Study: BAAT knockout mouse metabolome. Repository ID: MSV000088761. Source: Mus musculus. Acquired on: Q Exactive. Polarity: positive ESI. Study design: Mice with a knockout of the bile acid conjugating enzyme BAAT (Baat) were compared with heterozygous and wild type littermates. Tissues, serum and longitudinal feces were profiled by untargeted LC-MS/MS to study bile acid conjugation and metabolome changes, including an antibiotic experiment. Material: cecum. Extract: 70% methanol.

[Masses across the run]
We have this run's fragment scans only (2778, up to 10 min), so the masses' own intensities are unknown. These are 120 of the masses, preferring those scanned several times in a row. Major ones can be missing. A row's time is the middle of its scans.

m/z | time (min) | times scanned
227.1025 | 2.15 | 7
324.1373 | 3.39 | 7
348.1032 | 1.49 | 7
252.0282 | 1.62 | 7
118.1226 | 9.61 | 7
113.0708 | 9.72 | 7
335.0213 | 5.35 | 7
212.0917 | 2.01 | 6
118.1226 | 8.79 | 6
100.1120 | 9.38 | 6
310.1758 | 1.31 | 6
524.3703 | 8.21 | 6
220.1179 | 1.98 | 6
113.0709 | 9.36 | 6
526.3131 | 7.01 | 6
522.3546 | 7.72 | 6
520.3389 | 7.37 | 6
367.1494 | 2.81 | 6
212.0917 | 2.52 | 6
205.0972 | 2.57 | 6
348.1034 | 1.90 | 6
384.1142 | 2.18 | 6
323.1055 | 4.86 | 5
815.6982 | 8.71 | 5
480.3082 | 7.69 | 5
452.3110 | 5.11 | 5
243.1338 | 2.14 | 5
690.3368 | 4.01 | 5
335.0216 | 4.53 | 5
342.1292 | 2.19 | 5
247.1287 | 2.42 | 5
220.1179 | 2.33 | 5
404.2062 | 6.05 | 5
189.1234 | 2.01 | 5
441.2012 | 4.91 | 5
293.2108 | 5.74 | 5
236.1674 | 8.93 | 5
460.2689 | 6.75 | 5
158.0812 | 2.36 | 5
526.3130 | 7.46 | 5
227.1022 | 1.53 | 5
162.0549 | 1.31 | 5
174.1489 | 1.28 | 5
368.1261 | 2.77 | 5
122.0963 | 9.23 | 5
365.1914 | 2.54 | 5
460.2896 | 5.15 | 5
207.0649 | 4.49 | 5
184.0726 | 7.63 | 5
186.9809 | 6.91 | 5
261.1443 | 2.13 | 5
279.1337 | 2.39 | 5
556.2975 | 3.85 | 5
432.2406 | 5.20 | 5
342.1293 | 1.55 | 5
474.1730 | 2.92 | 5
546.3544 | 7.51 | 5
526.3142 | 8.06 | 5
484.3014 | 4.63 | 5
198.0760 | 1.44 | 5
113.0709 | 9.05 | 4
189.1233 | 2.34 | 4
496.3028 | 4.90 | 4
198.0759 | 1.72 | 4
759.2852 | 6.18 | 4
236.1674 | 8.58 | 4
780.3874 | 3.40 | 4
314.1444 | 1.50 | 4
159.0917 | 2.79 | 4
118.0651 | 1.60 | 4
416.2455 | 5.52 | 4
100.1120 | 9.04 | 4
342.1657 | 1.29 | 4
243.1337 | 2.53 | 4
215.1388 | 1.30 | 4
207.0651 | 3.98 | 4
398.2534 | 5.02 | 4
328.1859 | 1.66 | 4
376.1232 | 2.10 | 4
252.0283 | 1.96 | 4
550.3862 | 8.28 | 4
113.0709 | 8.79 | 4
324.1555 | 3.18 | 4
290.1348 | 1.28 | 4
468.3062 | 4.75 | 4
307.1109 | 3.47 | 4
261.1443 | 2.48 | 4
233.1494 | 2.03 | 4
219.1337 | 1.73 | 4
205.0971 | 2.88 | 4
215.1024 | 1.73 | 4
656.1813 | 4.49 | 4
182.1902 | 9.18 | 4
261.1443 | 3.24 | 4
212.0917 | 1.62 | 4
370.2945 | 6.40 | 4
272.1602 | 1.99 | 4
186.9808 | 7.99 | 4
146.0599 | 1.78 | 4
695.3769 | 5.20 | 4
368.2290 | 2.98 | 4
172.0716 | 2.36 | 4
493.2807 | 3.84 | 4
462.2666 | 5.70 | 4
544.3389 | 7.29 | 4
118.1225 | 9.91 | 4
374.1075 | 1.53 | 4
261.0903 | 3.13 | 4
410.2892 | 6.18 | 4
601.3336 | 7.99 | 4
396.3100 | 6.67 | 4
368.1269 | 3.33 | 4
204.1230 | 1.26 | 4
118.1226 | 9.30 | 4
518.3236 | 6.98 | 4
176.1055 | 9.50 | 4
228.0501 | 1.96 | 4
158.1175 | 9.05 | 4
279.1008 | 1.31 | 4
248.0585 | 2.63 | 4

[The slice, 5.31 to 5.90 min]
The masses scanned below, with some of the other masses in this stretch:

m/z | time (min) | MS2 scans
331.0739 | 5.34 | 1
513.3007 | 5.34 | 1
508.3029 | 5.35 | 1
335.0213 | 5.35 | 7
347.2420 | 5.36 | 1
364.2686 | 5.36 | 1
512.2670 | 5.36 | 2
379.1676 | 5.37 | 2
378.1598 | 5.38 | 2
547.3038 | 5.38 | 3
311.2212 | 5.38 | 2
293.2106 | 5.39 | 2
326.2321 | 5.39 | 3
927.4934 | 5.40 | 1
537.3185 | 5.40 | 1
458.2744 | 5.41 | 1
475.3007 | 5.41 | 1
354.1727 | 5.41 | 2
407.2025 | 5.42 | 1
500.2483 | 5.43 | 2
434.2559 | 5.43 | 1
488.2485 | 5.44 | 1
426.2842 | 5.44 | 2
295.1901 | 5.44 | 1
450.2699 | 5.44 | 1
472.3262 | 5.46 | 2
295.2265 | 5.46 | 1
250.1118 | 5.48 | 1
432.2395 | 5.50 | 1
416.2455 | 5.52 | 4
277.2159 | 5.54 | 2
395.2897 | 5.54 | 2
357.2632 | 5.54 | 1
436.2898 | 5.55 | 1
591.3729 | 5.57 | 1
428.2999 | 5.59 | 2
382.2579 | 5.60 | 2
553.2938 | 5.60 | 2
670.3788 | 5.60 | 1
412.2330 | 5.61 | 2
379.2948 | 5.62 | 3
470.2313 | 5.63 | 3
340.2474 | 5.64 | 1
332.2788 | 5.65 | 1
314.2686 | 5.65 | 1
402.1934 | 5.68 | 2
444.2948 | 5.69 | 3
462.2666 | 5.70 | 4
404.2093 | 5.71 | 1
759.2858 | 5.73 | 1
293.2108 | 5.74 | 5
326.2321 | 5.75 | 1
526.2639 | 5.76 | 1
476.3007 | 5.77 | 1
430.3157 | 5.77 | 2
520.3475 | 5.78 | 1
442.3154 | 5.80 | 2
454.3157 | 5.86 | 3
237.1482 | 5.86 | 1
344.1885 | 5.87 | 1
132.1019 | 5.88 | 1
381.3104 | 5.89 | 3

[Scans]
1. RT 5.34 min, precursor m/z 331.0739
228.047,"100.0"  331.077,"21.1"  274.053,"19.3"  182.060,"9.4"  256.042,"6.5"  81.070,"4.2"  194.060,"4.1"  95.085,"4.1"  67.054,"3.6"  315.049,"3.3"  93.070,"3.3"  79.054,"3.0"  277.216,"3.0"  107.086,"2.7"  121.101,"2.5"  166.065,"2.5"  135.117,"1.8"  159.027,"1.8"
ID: Formula candidates: C16H15N2O4S+ 0.63. Top candidate: [M+H]+ of C16H14N2O4S. Assuming C16H15N2O4S+: assigned product ions: 274.053 C14H12NO3S+, 256.042 C14H10NO2S+, 228.047 C13H10NOS+, 182.060 C12H8NO+.

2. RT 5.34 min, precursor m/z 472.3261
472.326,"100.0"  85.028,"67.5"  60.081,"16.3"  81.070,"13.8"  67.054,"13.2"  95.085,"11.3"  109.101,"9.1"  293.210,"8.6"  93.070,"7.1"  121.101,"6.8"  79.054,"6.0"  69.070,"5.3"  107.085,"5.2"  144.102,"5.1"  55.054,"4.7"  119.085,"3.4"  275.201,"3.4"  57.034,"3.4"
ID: Assigned ions: 109.101 C8H13+, 95.085 C7H11+, 85.028 C4H5O2+, 81.070 C6H9+, 67.054 C5H7+, 60.081 C3H10N+. Ion C25H46NO7+, likely [M+H]+ of C25H45NO7; structure open. Likely class: Fatty Acyls.

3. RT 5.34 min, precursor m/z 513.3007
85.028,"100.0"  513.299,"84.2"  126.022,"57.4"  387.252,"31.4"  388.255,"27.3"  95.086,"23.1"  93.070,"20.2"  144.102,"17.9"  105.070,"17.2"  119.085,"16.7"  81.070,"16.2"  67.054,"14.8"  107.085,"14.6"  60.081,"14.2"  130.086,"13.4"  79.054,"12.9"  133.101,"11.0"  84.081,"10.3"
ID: Best ion formula, uncertain: C26H45N2O6S+. This ion alone may not settle the call.

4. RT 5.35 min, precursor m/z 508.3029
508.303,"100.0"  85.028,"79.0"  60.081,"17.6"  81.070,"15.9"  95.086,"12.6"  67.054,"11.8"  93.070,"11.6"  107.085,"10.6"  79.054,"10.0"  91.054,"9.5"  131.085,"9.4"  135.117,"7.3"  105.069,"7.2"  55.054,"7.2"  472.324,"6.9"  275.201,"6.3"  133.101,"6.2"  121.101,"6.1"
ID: Small ions: 95.086 C7H11+, 85.028 C4H5O2+, 81.070 C6H9+, 67.054 C5H7+, 60.081 C3H10N+. Possible markers: 85.028 (the acylcarnitine marker). Formula candidates: C24H47NO8P+ 0.40.

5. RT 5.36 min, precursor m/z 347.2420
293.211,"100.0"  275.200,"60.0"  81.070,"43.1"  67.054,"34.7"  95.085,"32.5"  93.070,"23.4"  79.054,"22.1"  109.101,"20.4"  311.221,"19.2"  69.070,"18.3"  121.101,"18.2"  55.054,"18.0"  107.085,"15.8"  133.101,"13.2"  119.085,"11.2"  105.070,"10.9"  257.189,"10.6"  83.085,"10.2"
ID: Neutral losses: 2 H2O to 311.221, 3 H2O to 293.211. Ion C18H35O6+, likely [M+H]+ of C18H34O6; structure open. Likely class: Fatty Acyls.

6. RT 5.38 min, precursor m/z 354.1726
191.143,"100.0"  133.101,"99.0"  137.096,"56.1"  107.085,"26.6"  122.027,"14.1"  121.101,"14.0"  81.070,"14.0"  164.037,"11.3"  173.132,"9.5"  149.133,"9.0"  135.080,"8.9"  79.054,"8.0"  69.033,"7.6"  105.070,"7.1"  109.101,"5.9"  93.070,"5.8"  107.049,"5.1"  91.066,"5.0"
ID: Ion C18H28NO4S+, likely [M+H]+ of C18H27NO4S; structure open.

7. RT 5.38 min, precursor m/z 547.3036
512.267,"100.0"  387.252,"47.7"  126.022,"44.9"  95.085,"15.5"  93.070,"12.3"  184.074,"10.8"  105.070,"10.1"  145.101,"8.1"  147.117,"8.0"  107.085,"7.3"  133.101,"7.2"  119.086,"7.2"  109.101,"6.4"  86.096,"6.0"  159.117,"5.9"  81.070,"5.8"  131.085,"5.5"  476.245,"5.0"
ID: Neutral losses: H2O + NH3 to 512.267. Best ion formula, uncertain: C26H47N2O8S+. This ion alone may not settle the call.

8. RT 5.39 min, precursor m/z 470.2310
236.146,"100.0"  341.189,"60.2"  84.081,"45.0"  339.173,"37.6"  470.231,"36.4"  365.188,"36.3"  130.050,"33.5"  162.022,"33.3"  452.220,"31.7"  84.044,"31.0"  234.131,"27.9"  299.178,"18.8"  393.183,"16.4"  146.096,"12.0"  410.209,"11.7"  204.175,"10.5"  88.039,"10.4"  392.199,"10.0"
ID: Neutral losses: H2O to 452.220, C2H4O2 to 410.209, C5H7NO3 to 341.189. Peaks explained: 341.189 C17H29N2O3S+, 236.146 C14H22NS+. Best ion formula, uncertain: C22H36N3O6S+. Likely class: Carboxylic acids and derivatives.

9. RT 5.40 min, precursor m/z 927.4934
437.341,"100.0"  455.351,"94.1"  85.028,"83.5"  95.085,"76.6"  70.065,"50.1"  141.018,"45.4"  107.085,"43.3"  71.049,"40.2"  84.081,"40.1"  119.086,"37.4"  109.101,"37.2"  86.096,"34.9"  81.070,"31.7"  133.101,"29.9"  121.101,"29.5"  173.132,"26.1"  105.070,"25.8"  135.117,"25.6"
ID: Small ions: 141.018 C6H5O4+, 107.085 C8H11+, 95.085 C7H11+, 85.028 C4H5O2+, 70.065 C4H8N+. Possible markers: 70.065 (proline immonium).

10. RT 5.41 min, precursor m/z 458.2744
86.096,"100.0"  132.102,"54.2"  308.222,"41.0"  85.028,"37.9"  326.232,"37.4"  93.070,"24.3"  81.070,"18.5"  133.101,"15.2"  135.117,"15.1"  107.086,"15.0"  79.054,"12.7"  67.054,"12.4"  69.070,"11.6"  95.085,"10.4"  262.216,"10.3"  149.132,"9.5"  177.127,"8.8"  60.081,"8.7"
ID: Assigned ions: 308.222 C18H30NO3+, 132.102 C6H14NO2+, 86.096 C5H12N+. Composition C23H40NO8+; not identified further. Likely class: Carboxylic acids and derivatives.

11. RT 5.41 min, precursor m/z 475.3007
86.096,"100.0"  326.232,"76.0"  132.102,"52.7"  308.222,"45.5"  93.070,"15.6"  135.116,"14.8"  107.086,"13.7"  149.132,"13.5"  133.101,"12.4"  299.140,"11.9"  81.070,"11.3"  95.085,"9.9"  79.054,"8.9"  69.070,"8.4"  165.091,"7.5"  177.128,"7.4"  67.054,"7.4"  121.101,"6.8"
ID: Fragments: 326.232 C18H32NO4+, 308.222 C18H30NO3+, 132.102 C6H14NO2+, 86.096 C5H12N+. Ion C23H43N2O8+, likely [M+NH4]+ of C23H39NO8; structure open. Likely class: Carboxylic acids and derivatives.
Possible structures for C23H39NO8 [M+NH4]+ (probability):
CCC=CCC1C(CC(=O)NC(C(=O)O)C(C)CC)CCC1OC1OCC(O)C(O)C1O (in silico) 0.10
none of these 0.90

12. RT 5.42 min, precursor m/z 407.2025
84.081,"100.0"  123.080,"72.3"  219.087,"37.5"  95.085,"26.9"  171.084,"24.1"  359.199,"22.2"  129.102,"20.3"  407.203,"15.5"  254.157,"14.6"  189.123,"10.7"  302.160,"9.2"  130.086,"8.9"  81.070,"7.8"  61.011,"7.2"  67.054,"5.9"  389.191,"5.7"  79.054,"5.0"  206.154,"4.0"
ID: Fragment formulas: 123.080 C8H11O+, 84.081 C5H10N+. Ion C18H35N2O4S2+, likely [M+H]+ of C18H34N2O4S2; structure open. Likely class: Carboxylic acids and derivatives.
Possible structures for C18H34N2O4S2 [M+H]+ (probability):
CSCCC(CCCCC(=O)NCCCCC(NC(C)=O)C(=O)O)SC (in silico) 0.12
none of these 0.88

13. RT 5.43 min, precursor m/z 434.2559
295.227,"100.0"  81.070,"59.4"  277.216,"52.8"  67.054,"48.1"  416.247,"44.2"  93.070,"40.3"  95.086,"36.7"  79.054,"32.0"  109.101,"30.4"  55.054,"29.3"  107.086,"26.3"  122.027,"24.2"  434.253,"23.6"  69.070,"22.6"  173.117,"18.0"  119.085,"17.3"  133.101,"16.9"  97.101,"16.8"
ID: Assigned product ions: 295.227 C18H31O3+, 81.070 C6H9+. Ion C21H40NO6S+, likely [M+H]+ of C21H39NO6S; structure open.

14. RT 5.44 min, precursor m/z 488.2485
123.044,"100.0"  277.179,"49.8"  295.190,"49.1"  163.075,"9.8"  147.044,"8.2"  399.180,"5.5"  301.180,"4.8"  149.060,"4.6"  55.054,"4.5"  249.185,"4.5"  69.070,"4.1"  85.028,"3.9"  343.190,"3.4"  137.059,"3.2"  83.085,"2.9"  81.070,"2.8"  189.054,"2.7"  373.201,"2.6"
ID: Fragment formulas: 295.190 C17H27O4+, 277.179 C17H25O3+, 123.044 C7H7O2+. Ion C23H38NO10+, likely [M+NH4]+ of C23H34O10; structure open.
Possible structures for C23H34O10 [M+NH4]+ (probability):
O=C(O)CCCCCCCCCCc1cc(O)cc(OC2OC(C(=O)O)C(O)C(O)C2O)c1 (in silico) 0.11
none of these 0.89

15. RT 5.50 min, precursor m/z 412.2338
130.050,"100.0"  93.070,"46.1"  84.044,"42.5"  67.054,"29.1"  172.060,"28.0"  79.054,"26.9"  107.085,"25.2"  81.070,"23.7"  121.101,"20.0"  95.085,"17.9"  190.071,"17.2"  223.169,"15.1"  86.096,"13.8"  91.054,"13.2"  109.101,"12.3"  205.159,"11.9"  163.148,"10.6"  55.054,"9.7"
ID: Ion C21H34NO7+, likely [M+H]+ of C21H33NO7; structure open. Likely class: Carboxylic acids and derivatives.

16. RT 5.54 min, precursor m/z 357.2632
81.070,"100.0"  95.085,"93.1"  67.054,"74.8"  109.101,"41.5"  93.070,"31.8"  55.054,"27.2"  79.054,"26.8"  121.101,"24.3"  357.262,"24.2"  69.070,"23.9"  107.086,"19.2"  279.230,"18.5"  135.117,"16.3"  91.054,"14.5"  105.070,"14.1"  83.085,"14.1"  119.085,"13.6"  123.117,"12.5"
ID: Assigned ions: 109.101 C8H13+, 95.085 C7H11+, 81.070 C6H9+, 67.054 C5H7+. Composition C20H37O5+; not identified further.

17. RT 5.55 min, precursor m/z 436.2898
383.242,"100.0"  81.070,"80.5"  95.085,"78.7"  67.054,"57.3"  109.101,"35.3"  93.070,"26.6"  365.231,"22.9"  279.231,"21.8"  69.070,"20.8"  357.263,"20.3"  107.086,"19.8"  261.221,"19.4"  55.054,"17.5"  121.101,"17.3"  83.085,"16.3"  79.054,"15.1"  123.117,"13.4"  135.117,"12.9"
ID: Fragments: 383.242 C21H35O6+, 95.085 C7H11+, 81.070 C6H9+. Ion C21H42NO8+, likely [M+NH4]+ of C21H38O8; structure open.

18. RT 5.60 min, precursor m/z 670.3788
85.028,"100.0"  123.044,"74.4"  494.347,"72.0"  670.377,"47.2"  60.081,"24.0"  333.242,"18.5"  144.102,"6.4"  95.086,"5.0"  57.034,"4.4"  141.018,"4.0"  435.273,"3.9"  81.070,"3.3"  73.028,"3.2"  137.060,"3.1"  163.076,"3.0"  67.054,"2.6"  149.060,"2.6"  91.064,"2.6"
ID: Fragments: 494.347 C28H48NO6+, 333.242 C21H33O3+, 144.102 C7H14NO2+, 123.044 C7H7O2+, 85.028 C4H5O2+, 60.081 C3H10N+. Ion C34H56NO12+, likely [M+H]+ of C34H55NO12; structure open. Likely class: Fatty Acyls.
Possible structures for C34H55NO12 [M+H]+ (probability):
C[N+](C)(C)CC(CC(=O)[O-])OC(=O)CCCCCCCCCCCCCCc1cc(O)cc(OC2OC(C(=O)O)C(O)C(O)C2O)c1 (in silico) 0.22
none of these 0.78

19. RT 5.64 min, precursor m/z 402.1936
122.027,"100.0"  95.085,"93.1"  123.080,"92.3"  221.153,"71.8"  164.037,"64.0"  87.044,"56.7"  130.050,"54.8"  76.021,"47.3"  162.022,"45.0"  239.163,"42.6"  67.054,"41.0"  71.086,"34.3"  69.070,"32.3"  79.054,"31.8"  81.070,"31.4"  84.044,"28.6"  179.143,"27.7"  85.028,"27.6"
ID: Assigned product ions: 123.080 C8H11O+, 122.027 C3H8NO2S+, 95.085 C7H11+. Composition C19H32NO6S+; not identified further. Likely class: Carboxylic acids and derivatives.

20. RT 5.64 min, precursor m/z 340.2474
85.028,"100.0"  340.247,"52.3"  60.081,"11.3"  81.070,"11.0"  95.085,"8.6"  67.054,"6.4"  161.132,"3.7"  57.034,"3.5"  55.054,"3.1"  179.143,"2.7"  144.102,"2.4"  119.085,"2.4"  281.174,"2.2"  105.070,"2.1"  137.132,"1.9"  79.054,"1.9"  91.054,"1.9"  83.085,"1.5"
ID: Fragments: 95.085 C7H11+, 85.028 C4H5O2+, 81.070 C6H9+, 67.054 C5H7+, 60.081 C3H10N+. Fragments are those of a acylcarnitine. Mass fits CAR 12:2, C19H33NO4, as [M+H]+. The chain is known only by its carbons and double bonds.

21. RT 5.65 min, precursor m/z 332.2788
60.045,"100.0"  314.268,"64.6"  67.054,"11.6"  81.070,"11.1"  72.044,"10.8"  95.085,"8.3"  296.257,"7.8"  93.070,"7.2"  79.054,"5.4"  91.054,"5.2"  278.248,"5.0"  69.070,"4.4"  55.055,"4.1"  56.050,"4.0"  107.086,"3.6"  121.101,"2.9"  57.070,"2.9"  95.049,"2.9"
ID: Fragment formulas: 314.268 C18H36NO3+, 95.085 C7H11+, 81.070 C6H9+, 72.044 C3H6NO+, 67.054 C5H7+, 60.045 C2H6NO+. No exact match. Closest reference: Cer 20:0;O3 ([M+H]+ 360.3108), shifted by -28.0313 (-C2H4). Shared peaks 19, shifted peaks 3. Ion C18H38NO4+, neutral C18H37NO4. Treat the relationship as a lead only.

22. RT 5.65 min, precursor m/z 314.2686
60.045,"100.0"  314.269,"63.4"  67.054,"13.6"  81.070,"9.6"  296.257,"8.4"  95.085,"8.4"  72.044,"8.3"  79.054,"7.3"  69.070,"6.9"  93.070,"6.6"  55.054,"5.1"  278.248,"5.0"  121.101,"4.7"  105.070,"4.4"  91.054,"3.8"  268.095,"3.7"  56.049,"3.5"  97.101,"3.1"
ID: Elutes with scan 21, and the two masses fit one molecule, C18H37NO4, as [M+H]+ there and [M+H-H2O]+ here. That would make the ion C18H36NO3+.

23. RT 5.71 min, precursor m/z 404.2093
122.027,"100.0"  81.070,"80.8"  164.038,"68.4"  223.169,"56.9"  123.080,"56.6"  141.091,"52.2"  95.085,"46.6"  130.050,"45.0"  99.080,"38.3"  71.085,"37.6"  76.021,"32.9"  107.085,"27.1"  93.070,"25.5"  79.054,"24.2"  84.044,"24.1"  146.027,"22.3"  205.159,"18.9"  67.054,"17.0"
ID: Peaks explained: 164.038 C5H10NO3S+, 122.027 C3H8NO2S+, 81.070 C6H9+. Ion C19H34NO6S+, likely [M+H]+ of C19H33NO6S; structure open. Likely class: Carboxylic acids and derivatives.

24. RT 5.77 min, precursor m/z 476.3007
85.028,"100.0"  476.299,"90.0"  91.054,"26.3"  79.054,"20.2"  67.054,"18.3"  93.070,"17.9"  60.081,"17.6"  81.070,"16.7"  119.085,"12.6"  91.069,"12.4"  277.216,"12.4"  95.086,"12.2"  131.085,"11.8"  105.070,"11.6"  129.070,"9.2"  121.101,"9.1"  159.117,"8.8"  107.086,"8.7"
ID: Fragments: 91.054 C7H7+, 85.028 C4H5O2+, 79.054 C6H7+. A weak lead: CAR 20:6;O2, C27H41NO6, [M+H]+.

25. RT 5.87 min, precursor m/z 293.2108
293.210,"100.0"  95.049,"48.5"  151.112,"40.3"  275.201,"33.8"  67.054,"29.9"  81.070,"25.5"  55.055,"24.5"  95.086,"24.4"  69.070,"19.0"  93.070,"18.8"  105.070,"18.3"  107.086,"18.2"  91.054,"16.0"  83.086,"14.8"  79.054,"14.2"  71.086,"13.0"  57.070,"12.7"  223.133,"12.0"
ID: Neutral losses: H2O to 275.201. Composition C18H29O3+; not identified further. This scan alone may not settle the call.

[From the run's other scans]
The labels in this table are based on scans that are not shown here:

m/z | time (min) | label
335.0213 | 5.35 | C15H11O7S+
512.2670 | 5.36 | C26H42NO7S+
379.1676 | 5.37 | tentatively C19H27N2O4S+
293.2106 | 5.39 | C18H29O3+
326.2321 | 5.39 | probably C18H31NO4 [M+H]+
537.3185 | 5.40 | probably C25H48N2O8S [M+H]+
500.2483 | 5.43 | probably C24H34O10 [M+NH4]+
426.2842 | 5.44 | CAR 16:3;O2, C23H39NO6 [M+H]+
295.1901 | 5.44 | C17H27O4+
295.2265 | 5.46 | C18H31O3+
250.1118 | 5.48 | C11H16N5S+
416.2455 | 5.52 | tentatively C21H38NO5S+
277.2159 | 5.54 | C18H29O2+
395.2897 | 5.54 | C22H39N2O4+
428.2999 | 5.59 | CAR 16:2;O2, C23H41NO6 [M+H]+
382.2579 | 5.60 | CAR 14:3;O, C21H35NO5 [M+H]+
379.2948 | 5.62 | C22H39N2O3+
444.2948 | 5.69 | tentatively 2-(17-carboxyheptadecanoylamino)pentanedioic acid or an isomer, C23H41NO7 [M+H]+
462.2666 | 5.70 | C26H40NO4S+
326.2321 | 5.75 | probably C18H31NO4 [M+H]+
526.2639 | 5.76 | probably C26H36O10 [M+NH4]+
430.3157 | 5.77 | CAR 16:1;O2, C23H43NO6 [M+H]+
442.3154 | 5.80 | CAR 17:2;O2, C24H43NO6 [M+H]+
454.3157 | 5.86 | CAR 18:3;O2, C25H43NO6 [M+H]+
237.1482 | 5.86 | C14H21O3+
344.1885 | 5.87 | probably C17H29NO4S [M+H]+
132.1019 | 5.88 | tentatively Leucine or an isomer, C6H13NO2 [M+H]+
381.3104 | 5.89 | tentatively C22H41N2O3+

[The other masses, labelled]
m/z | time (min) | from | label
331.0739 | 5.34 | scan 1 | no label
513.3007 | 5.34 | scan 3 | tentatively C26H45N2O6S+
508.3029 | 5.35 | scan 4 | no label
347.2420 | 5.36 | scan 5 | probably C18H34O6 [M+H]+
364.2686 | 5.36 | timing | probably [M+NH4]+ of the molecule that gives 347.2420 (C18H34O6)
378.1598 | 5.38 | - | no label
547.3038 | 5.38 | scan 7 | tentatively C26H47N2O8S+
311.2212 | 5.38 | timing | probably [M+H-2H2O]+ of the molecule that gives 347.2420 (C18H34O6)
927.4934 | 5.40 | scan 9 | no label
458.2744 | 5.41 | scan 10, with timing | probably [M+H]+ of the molecule that gives 475.3007 (C23H39NO8)
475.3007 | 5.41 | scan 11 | probably C23H39NO8 [M+NH4]+
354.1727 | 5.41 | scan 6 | probably C18H27NO4S [M+H]+
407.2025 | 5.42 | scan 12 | probably C18H34N2O4S2 [M+H]+
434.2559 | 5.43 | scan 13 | probably C21H39NO6S [M+H]+
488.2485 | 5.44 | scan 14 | probably C23H34O10 [M+NH4]+
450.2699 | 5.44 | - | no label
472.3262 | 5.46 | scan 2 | probably C25H45NO7 [M+H]+
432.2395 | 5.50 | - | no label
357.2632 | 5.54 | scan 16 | C20H37O5+
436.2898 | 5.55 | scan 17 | probably C21H38O8 [M+NH4]+
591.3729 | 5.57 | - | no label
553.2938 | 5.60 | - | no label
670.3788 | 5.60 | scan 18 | probably C34H55NO12 [M+H]+
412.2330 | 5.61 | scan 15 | probably C21H33NO7 [M+H]+
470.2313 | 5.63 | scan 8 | tentatively C22H36N3O6S+
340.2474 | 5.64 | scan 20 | CAR 12:2, C19H33NO4 [M+H]+
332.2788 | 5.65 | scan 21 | probably C18H37NO4 [M+H]+
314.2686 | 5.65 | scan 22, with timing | probably [M+H-H2O]+ of the molecule that gives 332.2788 (C18H37NO4)
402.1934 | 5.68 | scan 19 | C19H32NO6S+
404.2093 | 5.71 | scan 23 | probably C19H33NO6S [M+H]+
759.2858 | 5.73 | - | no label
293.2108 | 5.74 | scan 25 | probably C18H29O3+
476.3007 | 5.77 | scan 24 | tentatively CAR 20:6;O2, C27H41NO6 [M+H]+
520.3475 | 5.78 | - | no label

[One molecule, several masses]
- At 5.36 min, 3 masses probably come from one molecule, C18H34O6: 347.2420 [M+H]+, 364.2686 [M+NH4]+ and 311.2212 [M+H-2H2O]+.
- At 5.41 min, 2 masses probably come from one molecule, C23H39NO8: 475.3007 [M+NH4]+ and 458.2744 [M+H]+.
- At 5.65 min, 2 masses probably come from one molecule, C18H37NO4: 332.2788 [M+H]+ and 314.2686 [M+H-H2O]+.